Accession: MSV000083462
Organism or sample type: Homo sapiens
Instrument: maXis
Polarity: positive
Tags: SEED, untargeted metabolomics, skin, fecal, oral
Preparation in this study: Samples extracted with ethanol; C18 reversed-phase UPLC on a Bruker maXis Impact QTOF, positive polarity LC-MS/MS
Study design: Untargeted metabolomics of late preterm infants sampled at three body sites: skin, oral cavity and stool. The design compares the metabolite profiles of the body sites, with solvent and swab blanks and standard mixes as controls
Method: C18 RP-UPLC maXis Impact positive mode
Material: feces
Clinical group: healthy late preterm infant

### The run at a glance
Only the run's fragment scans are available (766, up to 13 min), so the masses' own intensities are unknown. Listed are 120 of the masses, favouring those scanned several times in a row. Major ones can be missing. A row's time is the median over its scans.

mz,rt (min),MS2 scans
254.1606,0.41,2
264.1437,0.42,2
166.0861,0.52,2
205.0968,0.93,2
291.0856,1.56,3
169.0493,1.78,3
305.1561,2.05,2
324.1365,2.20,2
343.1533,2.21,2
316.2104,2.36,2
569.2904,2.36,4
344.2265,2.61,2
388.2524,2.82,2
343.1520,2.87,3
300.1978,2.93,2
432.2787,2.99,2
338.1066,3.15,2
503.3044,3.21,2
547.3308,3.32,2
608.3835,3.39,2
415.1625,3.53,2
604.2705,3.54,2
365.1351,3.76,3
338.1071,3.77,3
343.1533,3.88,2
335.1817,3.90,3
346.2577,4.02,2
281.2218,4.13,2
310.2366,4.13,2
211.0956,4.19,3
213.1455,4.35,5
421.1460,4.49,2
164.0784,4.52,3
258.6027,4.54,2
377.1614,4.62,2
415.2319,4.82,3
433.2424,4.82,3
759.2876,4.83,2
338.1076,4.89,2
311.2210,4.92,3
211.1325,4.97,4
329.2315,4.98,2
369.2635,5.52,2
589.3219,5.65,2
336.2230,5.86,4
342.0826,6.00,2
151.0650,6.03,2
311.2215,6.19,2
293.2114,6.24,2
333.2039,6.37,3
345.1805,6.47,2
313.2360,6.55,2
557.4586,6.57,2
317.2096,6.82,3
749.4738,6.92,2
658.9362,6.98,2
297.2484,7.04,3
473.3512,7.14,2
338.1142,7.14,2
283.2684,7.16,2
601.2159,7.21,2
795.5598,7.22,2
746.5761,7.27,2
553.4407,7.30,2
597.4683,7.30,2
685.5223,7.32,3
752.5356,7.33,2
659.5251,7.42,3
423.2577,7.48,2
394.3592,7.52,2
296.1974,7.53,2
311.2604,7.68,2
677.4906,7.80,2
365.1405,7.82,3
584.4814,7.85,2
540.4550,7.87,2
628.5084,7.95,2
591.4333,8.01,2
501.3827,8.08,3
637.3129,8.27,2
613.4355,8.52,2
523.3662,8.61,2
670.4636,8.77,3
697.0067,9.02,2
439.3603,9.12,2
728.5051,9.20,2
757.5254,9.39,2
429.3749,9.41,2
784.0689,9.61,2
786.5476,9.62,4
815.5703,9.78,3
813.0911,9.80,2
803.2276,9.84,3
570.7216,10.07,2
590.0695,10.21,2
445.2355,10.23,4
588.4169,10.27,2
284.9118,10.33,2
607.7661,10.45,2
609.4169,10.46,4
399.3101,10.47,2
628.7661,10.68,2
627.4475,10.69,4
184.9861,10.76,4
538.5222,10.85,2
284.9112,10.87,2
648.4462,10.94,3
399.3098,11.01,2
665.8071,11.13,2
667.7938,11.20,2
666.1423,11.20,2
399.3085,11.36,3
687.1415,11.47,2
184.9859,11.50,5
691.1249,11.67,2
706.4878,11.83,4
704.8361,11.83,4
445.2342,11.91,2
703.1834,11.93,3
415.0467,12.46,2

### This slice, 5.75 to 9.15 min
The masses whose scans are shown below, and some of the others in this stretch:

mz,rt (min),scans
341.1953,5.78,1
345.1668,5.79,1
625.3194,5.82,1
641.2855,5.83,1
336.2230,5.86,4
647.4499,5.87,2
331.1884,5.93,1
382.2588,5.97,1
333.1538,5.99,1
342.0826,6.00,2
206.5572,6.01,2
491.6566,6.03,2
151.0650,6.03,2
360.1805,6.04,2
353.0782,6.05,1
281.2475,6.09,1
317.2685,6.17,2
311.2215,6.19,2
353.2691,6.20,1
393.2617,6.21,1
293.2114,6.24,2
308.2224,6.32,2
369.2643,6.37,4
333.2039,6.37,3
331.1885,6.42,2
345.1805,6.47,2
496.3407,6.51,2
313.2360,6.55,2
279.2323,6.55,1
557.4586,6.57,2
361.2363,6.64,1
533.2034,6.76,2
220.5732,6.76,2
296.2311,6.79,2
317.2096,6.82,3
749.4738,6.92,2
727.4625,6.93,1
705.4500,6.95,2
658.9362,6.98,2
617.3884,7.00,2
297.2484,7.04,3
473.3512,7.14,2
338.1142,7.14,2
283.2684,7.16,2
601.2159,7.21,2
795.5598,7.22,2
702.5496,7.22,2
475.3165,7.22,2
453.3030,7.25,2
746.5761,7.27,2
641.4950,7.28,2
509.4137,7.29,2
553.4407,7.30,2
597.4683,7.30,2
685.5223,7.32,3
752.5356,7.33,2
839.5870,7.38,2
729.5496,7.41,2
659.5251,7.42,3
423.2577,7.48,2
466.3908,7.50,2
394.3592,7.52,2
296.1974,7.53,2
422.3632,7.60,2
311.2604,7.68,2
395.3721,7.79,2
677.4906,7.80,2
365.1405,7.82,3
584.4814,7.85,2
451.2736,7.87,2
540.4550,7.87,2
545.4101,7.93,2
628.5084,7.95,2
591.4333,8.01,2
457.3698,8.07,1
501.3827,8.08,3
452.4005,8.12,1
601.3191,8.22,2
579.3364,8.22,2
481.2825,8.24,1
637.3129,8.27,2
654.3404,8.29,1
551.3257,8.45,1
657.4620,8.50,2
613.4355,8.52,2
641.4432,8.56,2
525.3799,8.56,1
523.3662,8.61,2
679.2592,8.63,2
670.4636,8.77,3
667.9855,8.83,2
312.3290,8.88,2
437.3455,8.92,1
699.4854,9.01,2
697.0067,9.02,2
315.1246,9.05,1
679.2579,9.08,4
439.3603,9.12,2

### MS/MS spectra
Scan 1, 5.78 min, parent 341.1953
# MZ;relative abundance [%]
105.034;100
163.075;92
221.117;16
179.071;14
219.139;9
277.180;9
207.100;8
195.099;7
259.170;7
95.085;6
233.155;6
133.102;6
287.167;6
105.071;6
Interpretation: Ranked ion formulas (unconfirmed): C18H29O6+, score 0.69. If C18H29O6+: assigned ions: 277.180 C17H25O3+, 259.170 C17H23O2+, 233.155 C15H21O2+, 221.117 C13H17O3+, 219.139 C14H19O2+, 207.100 C12H15O3+, 179.071 C10H11O3+, 163.075 C10H11O2+, 133.102 C10H13+, 105.071 C8H9+, 105.034 C7H5O+, 95.085 C7H11+.

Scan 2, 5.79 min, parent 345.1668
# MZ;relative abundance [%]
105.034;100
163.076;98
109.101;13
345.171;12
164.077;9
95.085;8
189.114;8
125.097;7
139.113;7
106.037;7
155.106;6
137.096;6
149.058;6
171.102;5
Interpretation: Low-mass fragments fit 139.113 C9H15O+, 109.101 C8H13+.

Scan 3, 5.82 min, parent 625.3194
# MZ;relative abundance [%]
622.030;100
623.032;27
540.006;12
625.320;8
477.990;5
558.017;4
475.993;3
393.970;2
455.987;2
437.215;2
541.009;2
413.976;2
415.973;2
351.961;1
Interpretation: Best ion formula, uncertain: C30H50NaO12+. A better scan would help confirm this. Much of the strong signal is not assigned to this ion.

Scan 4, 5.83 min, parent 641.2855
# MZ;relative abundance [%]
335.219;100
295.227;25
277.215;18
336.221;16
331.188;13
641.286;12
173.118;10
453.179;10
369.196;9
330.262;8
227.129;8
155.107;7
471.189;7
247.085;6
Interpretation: Best ion formula, uncertain: C30H50KO12+.
Fragment ions:
- 641.286 C30H50KO12+ precursor
- 471.189 C22H31O11+
- 335.219 C20H31O4+
- 295.227 C18H31O3+
- 277.215 C18H29O2+
- 227.129 C12H19O4+
- 173.118 C9H17O3+
- 155.107 C9H15O2+

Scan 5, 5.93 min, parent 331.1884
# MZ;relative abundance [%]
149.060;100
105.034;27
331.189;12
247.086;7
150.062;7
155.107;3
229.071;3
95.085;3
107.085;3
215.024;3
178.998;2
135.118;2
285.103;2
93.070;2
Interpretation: Tentatively 2-(2-heptoxyethoxy)ethyl benzoate, CCCCCCCOCCOCCOC(=O)c1ccccc1 (C18H28O4, [M+Na]+).
Fragment ions:
- 331.189 C18H28NaO4+ precursor
- 149.060 C9H9O2+ (loss of C9H19NaO2)
- 105.034 C7H5O+
Ranked candidates for C18H28O4 [M+Na]+:
- 2-(2-heptoxyethoxy)ethyl benzoate, CCCCCCCOCCOCCOC(=O)c1ccccc1, p=55%
- other, p=45%

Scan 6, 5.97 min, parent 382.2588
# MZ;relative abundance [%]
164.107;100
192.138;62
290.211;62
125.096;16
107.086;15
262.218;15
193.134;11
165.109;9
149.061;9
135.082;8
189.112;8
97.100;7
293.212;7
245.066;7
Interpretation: Best ion formula, uncertain: C21H36NO5+. A better scan would help confirm this.
Fragment ions:
- 293.212 C18H29O3+ (loss of C3H7NO2)
- 290.211 C18H28NO2+ (loss of C3H8O3)
- 262.218 C17H28NO+ (loss of C4H8O4)
- 192.138 C12H18NO+ (loss of C9H18O4)
- 189.112 C9H17O4+ (loss of C12H19NO)
- 164.107 C10H14NO+
- 149.061 C9H9O2+
- 135.082 C9H11O+
- 125.096 C8H13O+
- 107.086 C8H11+
- 97.100 C7H13+

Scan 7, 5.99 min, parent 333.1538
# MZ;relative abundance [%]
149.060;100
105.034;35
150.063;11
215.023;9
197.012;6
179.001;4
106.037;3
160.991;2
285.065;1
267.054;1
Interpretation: Tentatively Diethylene glycol dibenzoate, O=C(OCCOCCOC(=O)c1ccccc1)c1ccccc1 (C18H18O5, [M+NH4]+). What was isolated is the M+1 isotope of that ion.

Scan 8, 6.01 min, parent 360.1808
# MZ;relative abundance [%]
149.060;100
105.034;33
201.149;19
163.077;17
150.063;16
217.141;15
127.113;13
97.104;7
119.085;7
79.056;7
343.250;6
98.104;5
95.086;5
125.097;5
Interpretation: Best ion formula, uncertain: C20H26NO5+.
Fragment ions:
- 217.141 C11H21O4+ (loss of C9H5NO)
- 201.149 C11H21O3+ (loss of C9H5NO2)
- 149.060 C9H9O2+
- 127.113 C8H15O+
- 125.097 C8H13O+
- 119.085 C9H11+
- 105.034 C7H5O+
- 95.086 C7H11+

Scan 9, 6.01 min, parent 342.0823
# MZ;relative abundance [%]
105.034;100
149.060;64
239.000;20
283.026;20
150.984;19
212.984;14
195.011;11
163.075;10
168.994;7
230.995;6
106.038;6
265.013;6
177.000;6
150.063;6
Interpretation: Ranked ion formulas (unconfirmed): C8H22N3NaO6PS+, score 0.08.

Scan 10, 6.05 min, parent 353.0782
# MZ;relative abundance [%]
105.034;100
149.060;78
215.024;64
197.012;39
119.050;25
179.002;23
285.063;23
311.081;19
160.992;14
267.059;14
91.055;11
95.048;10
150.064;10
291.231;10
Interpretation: Likely Diethylene glycol dibenzoate, O=C(OCCOCCOC(=O)c1ccccc1)c1ccccc1 (C18H18O5, [M+K]+). Class: Benzene and substituted derivatives.
Fragment ions:
- 215.024 C14H8K+ (loss of C4H10O5)
- 149.060 C9H9O2+ (*CCOC(=O)c1ccccc1)
- 119.050 C8H7O+
- 105.034 C7H5O+ benzoyl
- 95.048 C6H7O+
- 91.055 C7H7+
Ranked candidates for C18H18O5 [M+K]+:
- Diethylene glycol dibenzoate, O=C(OCCOCCOC(=O)c1ccccc1)c1ccccc1, p=83%
- other, p=17%

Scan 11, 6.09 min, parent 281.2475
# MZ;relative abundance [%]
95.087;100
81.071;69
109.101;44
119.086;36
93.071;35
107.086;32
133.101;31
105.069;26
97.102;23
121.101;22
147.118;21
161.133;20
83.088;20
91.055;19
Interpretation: A weak lead: FA 18:1;O, C18H34O3, [M+H-H2O]+.
Fragment ions:
- 133.101 C10H13+
- 121.101 C9H13+ (loss of C9H20O2)
- 119.086 C9H11+
- 109.101 C8H13+ (loss of C10H20O2)
- 107.086 C8H11+ (loss of C10H22O2)
- 105.069 C8H9+
- 97.102 C7H13+ (loss of C11H20O2)
- 95.087 C7H11+ (loss of C11H22O2)
- 93.071 C7H9+ (loss of C11H24O2)
- 91.055 C7H7+
- 81.071 C6H9+

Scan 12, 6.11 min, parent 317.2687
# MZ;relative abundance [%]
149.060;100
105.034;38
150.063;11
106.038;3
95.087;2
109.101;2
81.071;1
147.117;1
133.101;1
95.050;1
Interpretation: C18H37O4+; most likely C18H36O4 as [M+H]+. No structure assigned.

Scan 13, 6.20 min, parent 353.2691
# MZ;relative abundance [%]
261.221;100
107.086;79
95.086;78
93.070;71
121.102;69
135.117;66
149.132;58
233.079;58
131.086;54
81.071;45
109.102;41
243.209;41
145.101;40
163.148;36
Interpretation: A weak lead: MG 18:3, C21H36O4, [M+H]+.
Fragment ions:
- 261.221 C18H29O+ (loss of C3H8O3)
- 243.209 C18H27+
- 163.148 C12H19+ (loss of C9H18O4)
- 149.132 C11H17+
- 145.101 C11H13+
- 135.117 C10H15+
- 131.086 C10H11+
- 121.102 C9H13+
- 109.102 C8H13+
- 107.086 C8H11+
- 95.086 C7H11+
- 93.070 C7H9+
- 81.071 C6H9+

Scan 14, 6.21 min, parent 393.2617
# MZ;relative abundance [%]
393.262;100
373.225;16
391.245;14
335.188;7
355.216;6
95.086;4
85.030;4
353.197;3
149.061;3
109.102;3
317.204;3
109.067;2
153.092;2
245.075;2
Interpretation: Low-mass fragments fit 109.102 C8H13+, 95.086 C7H11+, 85.030 C4H5O2+.

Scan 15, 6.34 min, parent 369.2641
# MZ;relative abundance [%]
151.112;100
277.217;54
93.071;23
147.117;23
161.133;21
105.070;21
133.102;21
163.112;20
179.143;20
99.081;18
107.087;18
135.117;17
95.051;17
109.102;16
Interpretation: Probably MG 18:3;O, C21H36O5, as [M+H]+.
Fragment ions:
- 277.217 C18H29O2+ (loss of C3H8O3)
- 179.143 C12H19O+ (loss of C9H18O4)
- 163.112 C11H15O+
- 161.133 C12H17+
- 151.112 C10H15O+
- 147.117 C11H15+
- 135.117 C10H15+
- 133.102 C10H13+
- 109.102 C8H13+
- 107.087 C8H11+
- 105.070 C8H9+
- 99.081 C6H11O+
- 93.071 C7H9+

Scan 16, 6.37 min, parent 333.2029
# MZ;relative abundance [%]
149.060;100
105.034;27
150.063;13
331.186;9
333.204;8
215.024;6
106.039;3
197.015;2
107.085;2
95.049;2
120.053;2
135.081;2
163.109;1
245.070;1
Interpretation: Best ion formula, uncertain: C20H29O4+. Possibly formed in the source.
Fragment ions:
- 333.204 C20H29O4+ precursor
- 149.060 C9H9O2+ (loss of C11H20O2)
- 105.034 C7H5O+

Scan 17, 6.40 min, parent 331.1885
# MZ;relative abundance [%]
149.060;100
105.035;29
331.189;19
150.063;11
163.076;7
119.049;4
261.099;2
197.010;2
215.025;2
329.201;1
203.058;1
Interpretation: Tentatively 2-(2-heptoxyethoxy)ethyl benzoate, CCCCCCCOCCOCCOC(=O)c1ccccc1 (C18H28O4, [M+Na]+).
Fragment ions:
- 331.189 C18H28NaO4+ precursor
- 163.076 C10H11O2+ (loss of C8H17NaO2)
- 149.060 C9H9O2+ (loss of C9H19NaO2)
- 119.049 C8H7O+
- 105.035 C7H5O+
Ranked candidates for C18H28O4 [M+Na]+:
- 2-(2-heptoxyethoxy)ethyl benzoate, CCCCCCCOCCOCCOC(=O)c1ccccc1, p=58%
- other, p=42%

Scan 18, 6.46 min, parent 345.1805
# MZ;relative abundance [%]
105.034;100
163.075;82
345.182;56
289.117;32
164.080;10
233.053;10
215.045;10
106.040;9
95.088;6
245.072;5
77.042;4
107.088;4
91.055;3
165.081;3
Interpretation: C15H31NaO5P+; most likely C15H31O5P as [M+Na]+. No structure assigned. Class: Organic phosphonic acids and derivatives. A better scan would help confirm this.
Fragment ions:
- 345.182 C15H31NaO5P+ precursor
- 289.117 C11H23NaO5P+ (loss of C4H8)
- 233.053 C7H15NaO5P+ (loss of C8H16)
- 215.045 C7H13NaO4P+ (loss of C8H18O)
- 163.075 C10H11O2+
- 105.034 C7H5O+
Ranked candidates for C15H31O5P [M+Na]+:
- butyl 3-dibutoxyphosphorylpropanoate, CCCCOC(=O)CCP(=O)(OCCCC)OCCCC, p=33%
- butyl 2-dibutoxyphosphorylpropanoate, CCCCOC(=O)C(C)P(=O)(OCCCC)OCCCC, p=5%
- other, p=62%

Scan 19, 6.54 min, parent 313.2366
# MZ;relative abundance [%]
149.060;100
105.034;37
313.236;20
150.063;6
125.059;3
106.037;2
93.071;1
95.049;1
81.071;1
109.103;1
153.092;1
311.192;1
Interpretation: Best ion formula, uncertain: C18H33O4+. The call may need more than this one scan.
Fragment ions:
- 313.236 C18H33O4+ precursor
- 149.060 C9H9O2+
- 105.034 C7H5O+

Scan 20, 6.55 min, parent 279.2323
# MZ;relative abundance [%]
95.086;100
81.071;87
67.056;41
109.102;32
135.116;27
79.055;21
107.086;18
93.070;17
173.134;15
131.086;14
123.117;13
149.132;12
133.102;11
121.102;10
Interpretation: C18H30O2, seen as [M+H]+: FA 18:3. Belongs to fatty acid.
Fragment ions:
- 149.132 C11H17+ (loss of C7H14O2)
- 135.116 C10H15+ (loss of C8H16O2)
- 133.102 C10H13+ (loss of C8H18O2)
- 131.086 C10H11+
- 123.117 C9H15+ (loss of C9H16O2)
- 121.102 C9H13+ (loss of C9H18O2)
- 109.102 C8H13+ (loss of C10H18O2)
- 107.086 C8H11+ (loss of C10H20O2)
- 95.086 C7H11+ (loss of C11H20O2)
- 93.070 C7H9+ (loss of C11H22O2)
- 81.071 C6H9+ (loss of C12H22O2)
- 79.055 C6H7+

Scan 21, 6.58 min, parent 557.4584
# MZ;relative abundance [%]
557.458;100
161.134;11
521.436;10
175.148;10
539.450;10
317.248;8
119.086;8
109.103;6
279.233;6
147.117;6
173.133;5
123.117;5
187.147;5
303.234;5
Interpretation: Comes out with scan 20, and together they fit one molecule, C18H30O2, as [M+H]+ there and [2M+H]+ here. The ion is then C36H61O4+.
Fragment ions:
- 557.458 C36H61O4+ precursor
- 539.450 C36H59O3+ (loss of H2O)
- 521.436 C36H57O2+ (loss of 2 H2O)
- 317.248 C21H33O2+
- 303.234 C20H31O2+
- 279.233 C18H31O2+
- 187.147 C14H19+
- 175.148 C13H19+
- 173.133 C13H17+
- 147.117 C11H15+
- 123.117 C9H15+
- 119.086 C9H11+

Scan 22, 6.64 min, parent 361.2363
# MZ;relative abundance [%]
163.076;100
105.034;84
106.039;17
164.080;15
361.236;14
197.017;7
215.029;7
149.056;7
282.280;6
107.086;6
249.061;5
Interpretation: Best ion formula, uncertain: C20H34NaO4+. A better scan would help confirm this.
Fragment ions:
- 361.236 C20H34NaO4+ precursor
- 163.076 C10H11O2+
- 149.056 C7H10NaO2+
- 107.086 C8H11+
- 105.034 C7H5O+

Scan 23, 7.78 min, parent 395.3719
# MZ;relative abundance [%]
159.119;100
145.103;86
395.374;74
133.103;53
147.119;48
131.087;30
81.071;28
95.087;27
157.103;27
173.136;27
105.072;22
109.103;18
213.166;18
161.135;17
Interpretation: No annotation.

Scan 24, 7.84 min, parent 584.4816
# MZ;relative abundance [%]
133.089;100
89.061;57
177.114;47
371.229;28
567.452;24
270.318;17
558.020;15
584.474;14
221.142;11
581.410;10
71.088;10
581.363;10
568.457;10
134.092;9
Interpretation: Best ion formula, uncertain: C34H66NO6+. The call may need more than this one scan.

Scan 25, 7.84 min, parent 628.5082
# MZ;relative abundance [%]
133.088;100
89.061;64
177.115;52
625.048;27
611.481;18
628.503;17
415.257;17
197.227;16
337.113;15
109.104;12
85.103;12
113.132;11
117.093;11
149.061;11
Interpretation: Neutral losses: NH3 to 611.481. Low-mass fragments fit 113.132 C8H17+.

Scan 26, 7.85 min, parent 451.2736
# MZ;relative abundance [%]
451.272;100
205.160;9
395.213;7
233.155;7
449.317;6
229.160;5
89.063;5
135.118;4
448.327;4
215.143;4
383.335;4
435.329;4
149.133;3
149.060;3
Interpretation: Neutral losses: C4H8 to 395.213. Low-mass fragments fit 149.133 C11H17+, 135.118 C10H15+.

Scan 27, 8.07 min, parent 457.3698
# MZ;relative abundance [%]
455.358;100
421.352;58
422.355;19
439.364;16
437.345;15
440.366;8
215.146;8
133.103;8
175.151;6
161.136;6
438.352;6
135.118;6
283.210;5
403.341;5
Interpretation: Ranked ion formulas (unconfirmed): C27H53O3S+, score 0.20.

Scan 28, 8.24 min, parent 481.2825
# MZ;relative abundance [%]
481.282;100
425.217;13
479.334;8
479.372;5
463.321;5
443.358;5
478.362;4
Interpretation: Best ion formula, uncertain: C32H37N2O2+. A better scan would help confirm this.

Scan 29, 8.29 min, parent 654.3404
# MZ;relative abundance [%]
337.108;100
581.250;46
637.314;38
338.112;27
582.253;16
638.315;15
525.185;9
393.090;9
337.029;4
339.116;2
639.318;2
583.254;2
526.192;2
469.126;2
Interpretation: Ranked ion formulas (unconfirmed): C33H53NO10P+, score 0.30. Neutral losses: NH3 to 637.314.

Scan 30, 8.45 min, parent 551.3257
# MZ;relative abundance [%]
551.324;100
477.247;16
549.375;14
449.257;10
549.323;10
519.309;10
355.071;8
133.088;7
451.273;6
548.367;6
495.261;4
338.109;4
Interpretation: Best ion formula, uncertain: C33H44FN2O4+. A better scan would help confirm this.

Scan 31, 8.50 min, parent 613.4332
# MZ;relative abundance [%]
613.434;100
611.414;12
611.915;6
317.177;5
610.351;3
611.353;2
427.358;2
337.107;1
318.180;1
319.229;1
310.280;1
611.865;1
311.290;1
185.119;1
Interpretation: Best ion formula, uncertain: C32H62NaO9+. This ion alone may not settle the call.

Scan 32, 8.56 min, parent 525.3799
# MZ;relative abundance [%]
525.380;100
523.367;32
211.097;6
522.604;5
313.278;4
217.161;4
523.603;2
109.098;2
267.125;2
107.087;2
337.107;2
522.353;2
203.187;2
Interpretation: Best ion formula, uncertain: C28H54NaO7+. A better scan would help confirm this.

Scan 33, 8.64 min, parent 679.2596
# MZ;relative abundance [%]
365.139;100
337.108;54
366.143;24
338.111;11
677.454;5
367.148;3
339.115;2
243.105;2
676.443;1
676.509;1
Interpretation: Ranked ion formulas (unconfirmed): C33H43O15+, score 0.43.

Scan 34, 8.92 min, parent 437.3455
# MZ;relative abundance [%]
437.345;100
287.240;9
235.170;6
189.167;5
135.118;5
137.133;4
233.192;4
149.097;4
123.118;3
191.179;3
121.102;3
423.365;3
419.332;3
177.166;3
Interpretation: Neutral losses: H2O to 419.332. Low-mass fragments fit 137.133 C10H17+, 123.118 C9H15+, 121.102 C9H13+.

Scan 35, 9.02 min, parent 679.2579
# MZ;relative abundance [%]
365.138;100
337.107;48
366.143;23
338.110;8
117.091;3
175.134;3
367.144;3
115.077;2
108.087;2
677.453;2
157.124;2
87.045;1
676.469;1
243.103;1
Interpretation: Ranked ion formulas (unconfirmed): C33H43O15+, score 0.50; C31H44NaO15+, score 0.12. If right, neutral C33H42O15, [M+H]+. If C33H43O15+: fragment formulas: 365.138 C22H21O5+, 337.107 C20H17O5+.

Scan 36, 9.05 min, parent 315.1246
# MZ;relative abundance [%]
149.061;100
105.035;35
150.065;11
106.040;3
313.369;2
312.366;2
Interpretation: [M+H]+ of C18H18O5; probably Diethylene glycol dibenzoate, O=C(OCCOCCOC(=O)c1ccccc1)c1ccccc1 or a near isomer.
Fragment ions:
- 149.061 C9H9O2+ (loss of C9H10O3)
- 105.035 C7H5O+
Ranked candidates for C18H18O5 [M+H]+:
- Diethylene glycol dibenzoate, O=C(OCCOCCOC(=O)c1ccccc1)c1ccccc1, p=45%
- other, p=55%

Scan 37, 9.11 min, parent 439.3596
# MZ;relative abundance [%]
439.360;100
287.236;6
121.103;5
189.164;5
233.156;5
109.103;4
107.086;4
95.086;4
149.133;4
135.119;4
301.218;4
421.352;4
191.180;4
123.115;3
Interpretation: Best ion formula, uncertain: C30H47O2+.
Fragment ions:
- 439.360 C30H47O2+ precursor
- 301.218 C20H29O2+ (loss of C10H18)
- 287.236 C20H31O+ (loss of C10H16O)
- 191.180 C14H23+
- 189.164 C14H21+
- 149.133 C11H17+
- 107.086 C8H11+
- 95.086 C7H11+

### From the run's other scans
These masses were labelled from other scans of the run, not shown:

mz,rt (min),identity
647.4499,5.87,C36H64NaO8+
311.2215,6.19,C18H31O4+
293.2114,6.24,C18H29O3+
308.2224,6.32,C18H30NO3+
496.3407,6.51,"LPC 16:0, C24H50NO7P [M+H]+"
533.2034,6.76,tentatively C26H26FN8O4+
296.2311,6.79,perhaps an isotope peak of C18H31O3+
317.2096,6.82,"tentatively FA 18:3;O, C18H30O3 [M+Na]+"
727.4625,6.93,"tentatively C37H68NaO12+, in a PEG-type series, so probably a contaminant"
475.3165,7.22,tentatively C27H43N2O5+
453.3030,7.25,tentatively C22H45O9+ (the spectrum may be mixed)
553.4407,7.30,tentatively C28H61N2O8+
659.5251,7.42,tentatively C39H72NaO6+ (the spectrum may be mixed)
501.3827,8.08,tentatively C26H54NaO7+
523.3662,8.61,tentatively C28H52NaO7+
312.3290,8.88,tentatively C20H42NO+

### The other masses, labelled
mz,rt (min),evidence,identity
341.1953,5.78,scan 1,not assigned
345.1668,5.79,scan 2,not assigned
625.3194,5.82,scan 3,tentatively C30H50NaO12+ (the spectrum may be mixed)
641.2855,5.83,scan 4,tentatively C30H50KO12+
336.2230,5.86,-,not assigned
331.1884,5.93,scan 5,"tentatively 2-(2-heptoxyethoxy)ethyl benzoate, C18H28O4 [M+Na]+, usually a lab contaminant"
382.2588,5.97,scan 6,tentatively C21H36NO5+
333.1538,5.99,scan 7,perhaps an isotope peak of C18H22NO5+
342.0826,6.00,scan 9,not assigned
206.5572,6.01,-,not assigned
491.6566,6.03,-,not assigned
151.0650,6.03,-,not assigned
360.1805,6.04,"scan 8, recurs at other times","tentatively C20H26NO5+ (perhaps background, or a peak's tail)"
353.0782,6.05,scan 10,"likely Diethylene glycol dibenzoate, C18H18O5 [M+K]+, usually a lab contaminant"
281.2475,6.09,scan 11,"tentatively FA 18:1;O, C18H34O3 [M+H-H2O]+"
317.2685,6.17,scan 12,probably C18H36O4 [M+H]+
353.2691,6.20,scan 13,"tentatively MG 18:3, C21H36O4 [M+H]+"
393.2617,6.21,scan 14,not assigned
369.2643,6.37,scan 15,"likely MG 18:3;O, C21H36O5 [M+H]+"
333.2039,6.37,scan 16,tentatively C20H29O4+
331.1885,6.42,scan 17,"tentatively 2-(2-heptoxyethoxy)ethyl benzoate, C18H28O4 [M+Na]+, usually a lab contaminant"
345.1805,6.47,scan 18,probably C15H31O5P [M+Na]+
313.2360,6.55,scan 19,tentatively C18H33O4+
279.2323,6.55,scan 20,"putatively FA 18:3, C18H30O2 [M+H]+"
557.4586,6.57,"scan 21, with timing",probably [2M+H]+ of the molecule that gives 279.2323 (putatively FA 18:3)
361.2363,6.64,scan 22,tentatively C20H34NaO4+
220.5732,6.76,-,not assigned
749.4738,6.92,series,"probably an ethoxylated polymer, in a series 44.026 Da apart in neutral mass"
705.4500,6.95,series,"probably an ethoxylated polymer, in a series 44.026 Da apart in neutral mass"
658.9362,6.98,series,"probably an ethoxylated polymer, in a series 44.026 Da apart in neutral mass"
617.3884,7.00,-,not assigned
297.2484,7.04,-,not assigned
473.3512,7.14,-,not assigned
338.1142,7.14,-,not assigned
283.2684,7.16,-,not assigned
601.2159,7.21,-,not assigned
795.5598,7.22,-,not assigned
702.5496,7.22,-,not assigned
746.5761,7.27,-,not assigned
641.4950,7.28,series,"probably an ethoxylated polymer, in a series 44.026 Da apart in neutral mass"
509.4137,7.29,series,"probably an ethoxylated polymer, in a series 44.026 Da apart in neutral mass"
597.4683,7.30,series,"probably an ethoxylated polymer, in a series 44.026 Da apart in neutral mass"
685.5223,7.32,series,"probably an ethoxylated polymer, in a series 44.026 Da apart in neutral mass"
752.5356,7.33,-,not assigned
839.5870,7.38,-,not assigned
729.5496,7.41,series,"probably an ethoxylated polymer, in a series 44.026 Da apart in neutral mass"
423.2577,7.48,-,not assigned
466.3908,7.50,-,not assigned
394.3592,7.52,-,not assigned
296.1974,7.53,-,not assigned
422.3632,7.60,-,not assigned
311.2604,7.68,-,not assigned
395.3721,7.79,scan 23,not assigned
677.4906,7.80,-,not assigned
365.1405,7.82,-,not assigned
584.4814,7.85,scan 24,"tentatively C34H66NO6+, in a PEG-type series, so probably a contaminant"
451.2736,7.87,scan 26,not assigned
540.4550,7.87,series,"probably an ethoxylated polymer, in a series 44.026 Da apart in neutral mass"
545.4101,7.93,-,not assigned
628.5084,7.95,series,"probably an ethoxylated polymer, in a series 44.026 Da apart in neutral mass"
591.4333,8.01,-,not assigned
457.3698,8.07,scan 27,not assigned
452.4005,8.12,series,"probably an ethoxylated polymer, in a series 44.026 Da apart in neutral mass"
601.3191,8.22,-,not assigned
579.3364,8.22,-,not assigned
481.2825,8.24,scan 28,tentatively C32H37N2O2+
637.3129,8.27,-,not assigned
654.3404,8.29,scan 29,not assigned
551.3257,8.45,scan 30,tentatively C33H44FN2O4+
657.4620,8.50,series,"probably an ethoxylated polymer, in a series 44.026 Da apart in neutral mass"
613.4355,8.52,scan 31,"tentatively C32H62NaO9+, in a PEG-type series, so probably a contaminant"
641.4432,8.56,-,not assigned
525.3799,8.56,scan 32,"tentatively C28H54NaO7+, in a PEG-type series, so probably a contaminant"
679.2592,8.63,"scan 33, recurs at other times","not assigned (perhaps background, or a peak's tail)"
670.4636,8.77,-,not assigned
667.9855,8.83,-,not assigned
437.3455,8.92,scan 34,not assigned
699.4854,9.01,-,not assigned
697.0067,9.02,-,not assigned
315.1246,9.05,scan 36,"likely Diethylene glycol dibenzoate or an isomer, C18H18O5 [M+H]+, usually a lab contaminant"
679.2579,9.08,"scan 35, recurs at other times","not assigned (perhaps background, or a peak's tail)"
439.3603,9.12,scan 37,tentatively C30H47O2+

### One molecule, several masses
- At 6.55 min, 2 masses probably come from one molecule, putatively FA 18:3 (C18H30O2): 279.2323 [M+H]+ and 557.4586 [2M+H]+.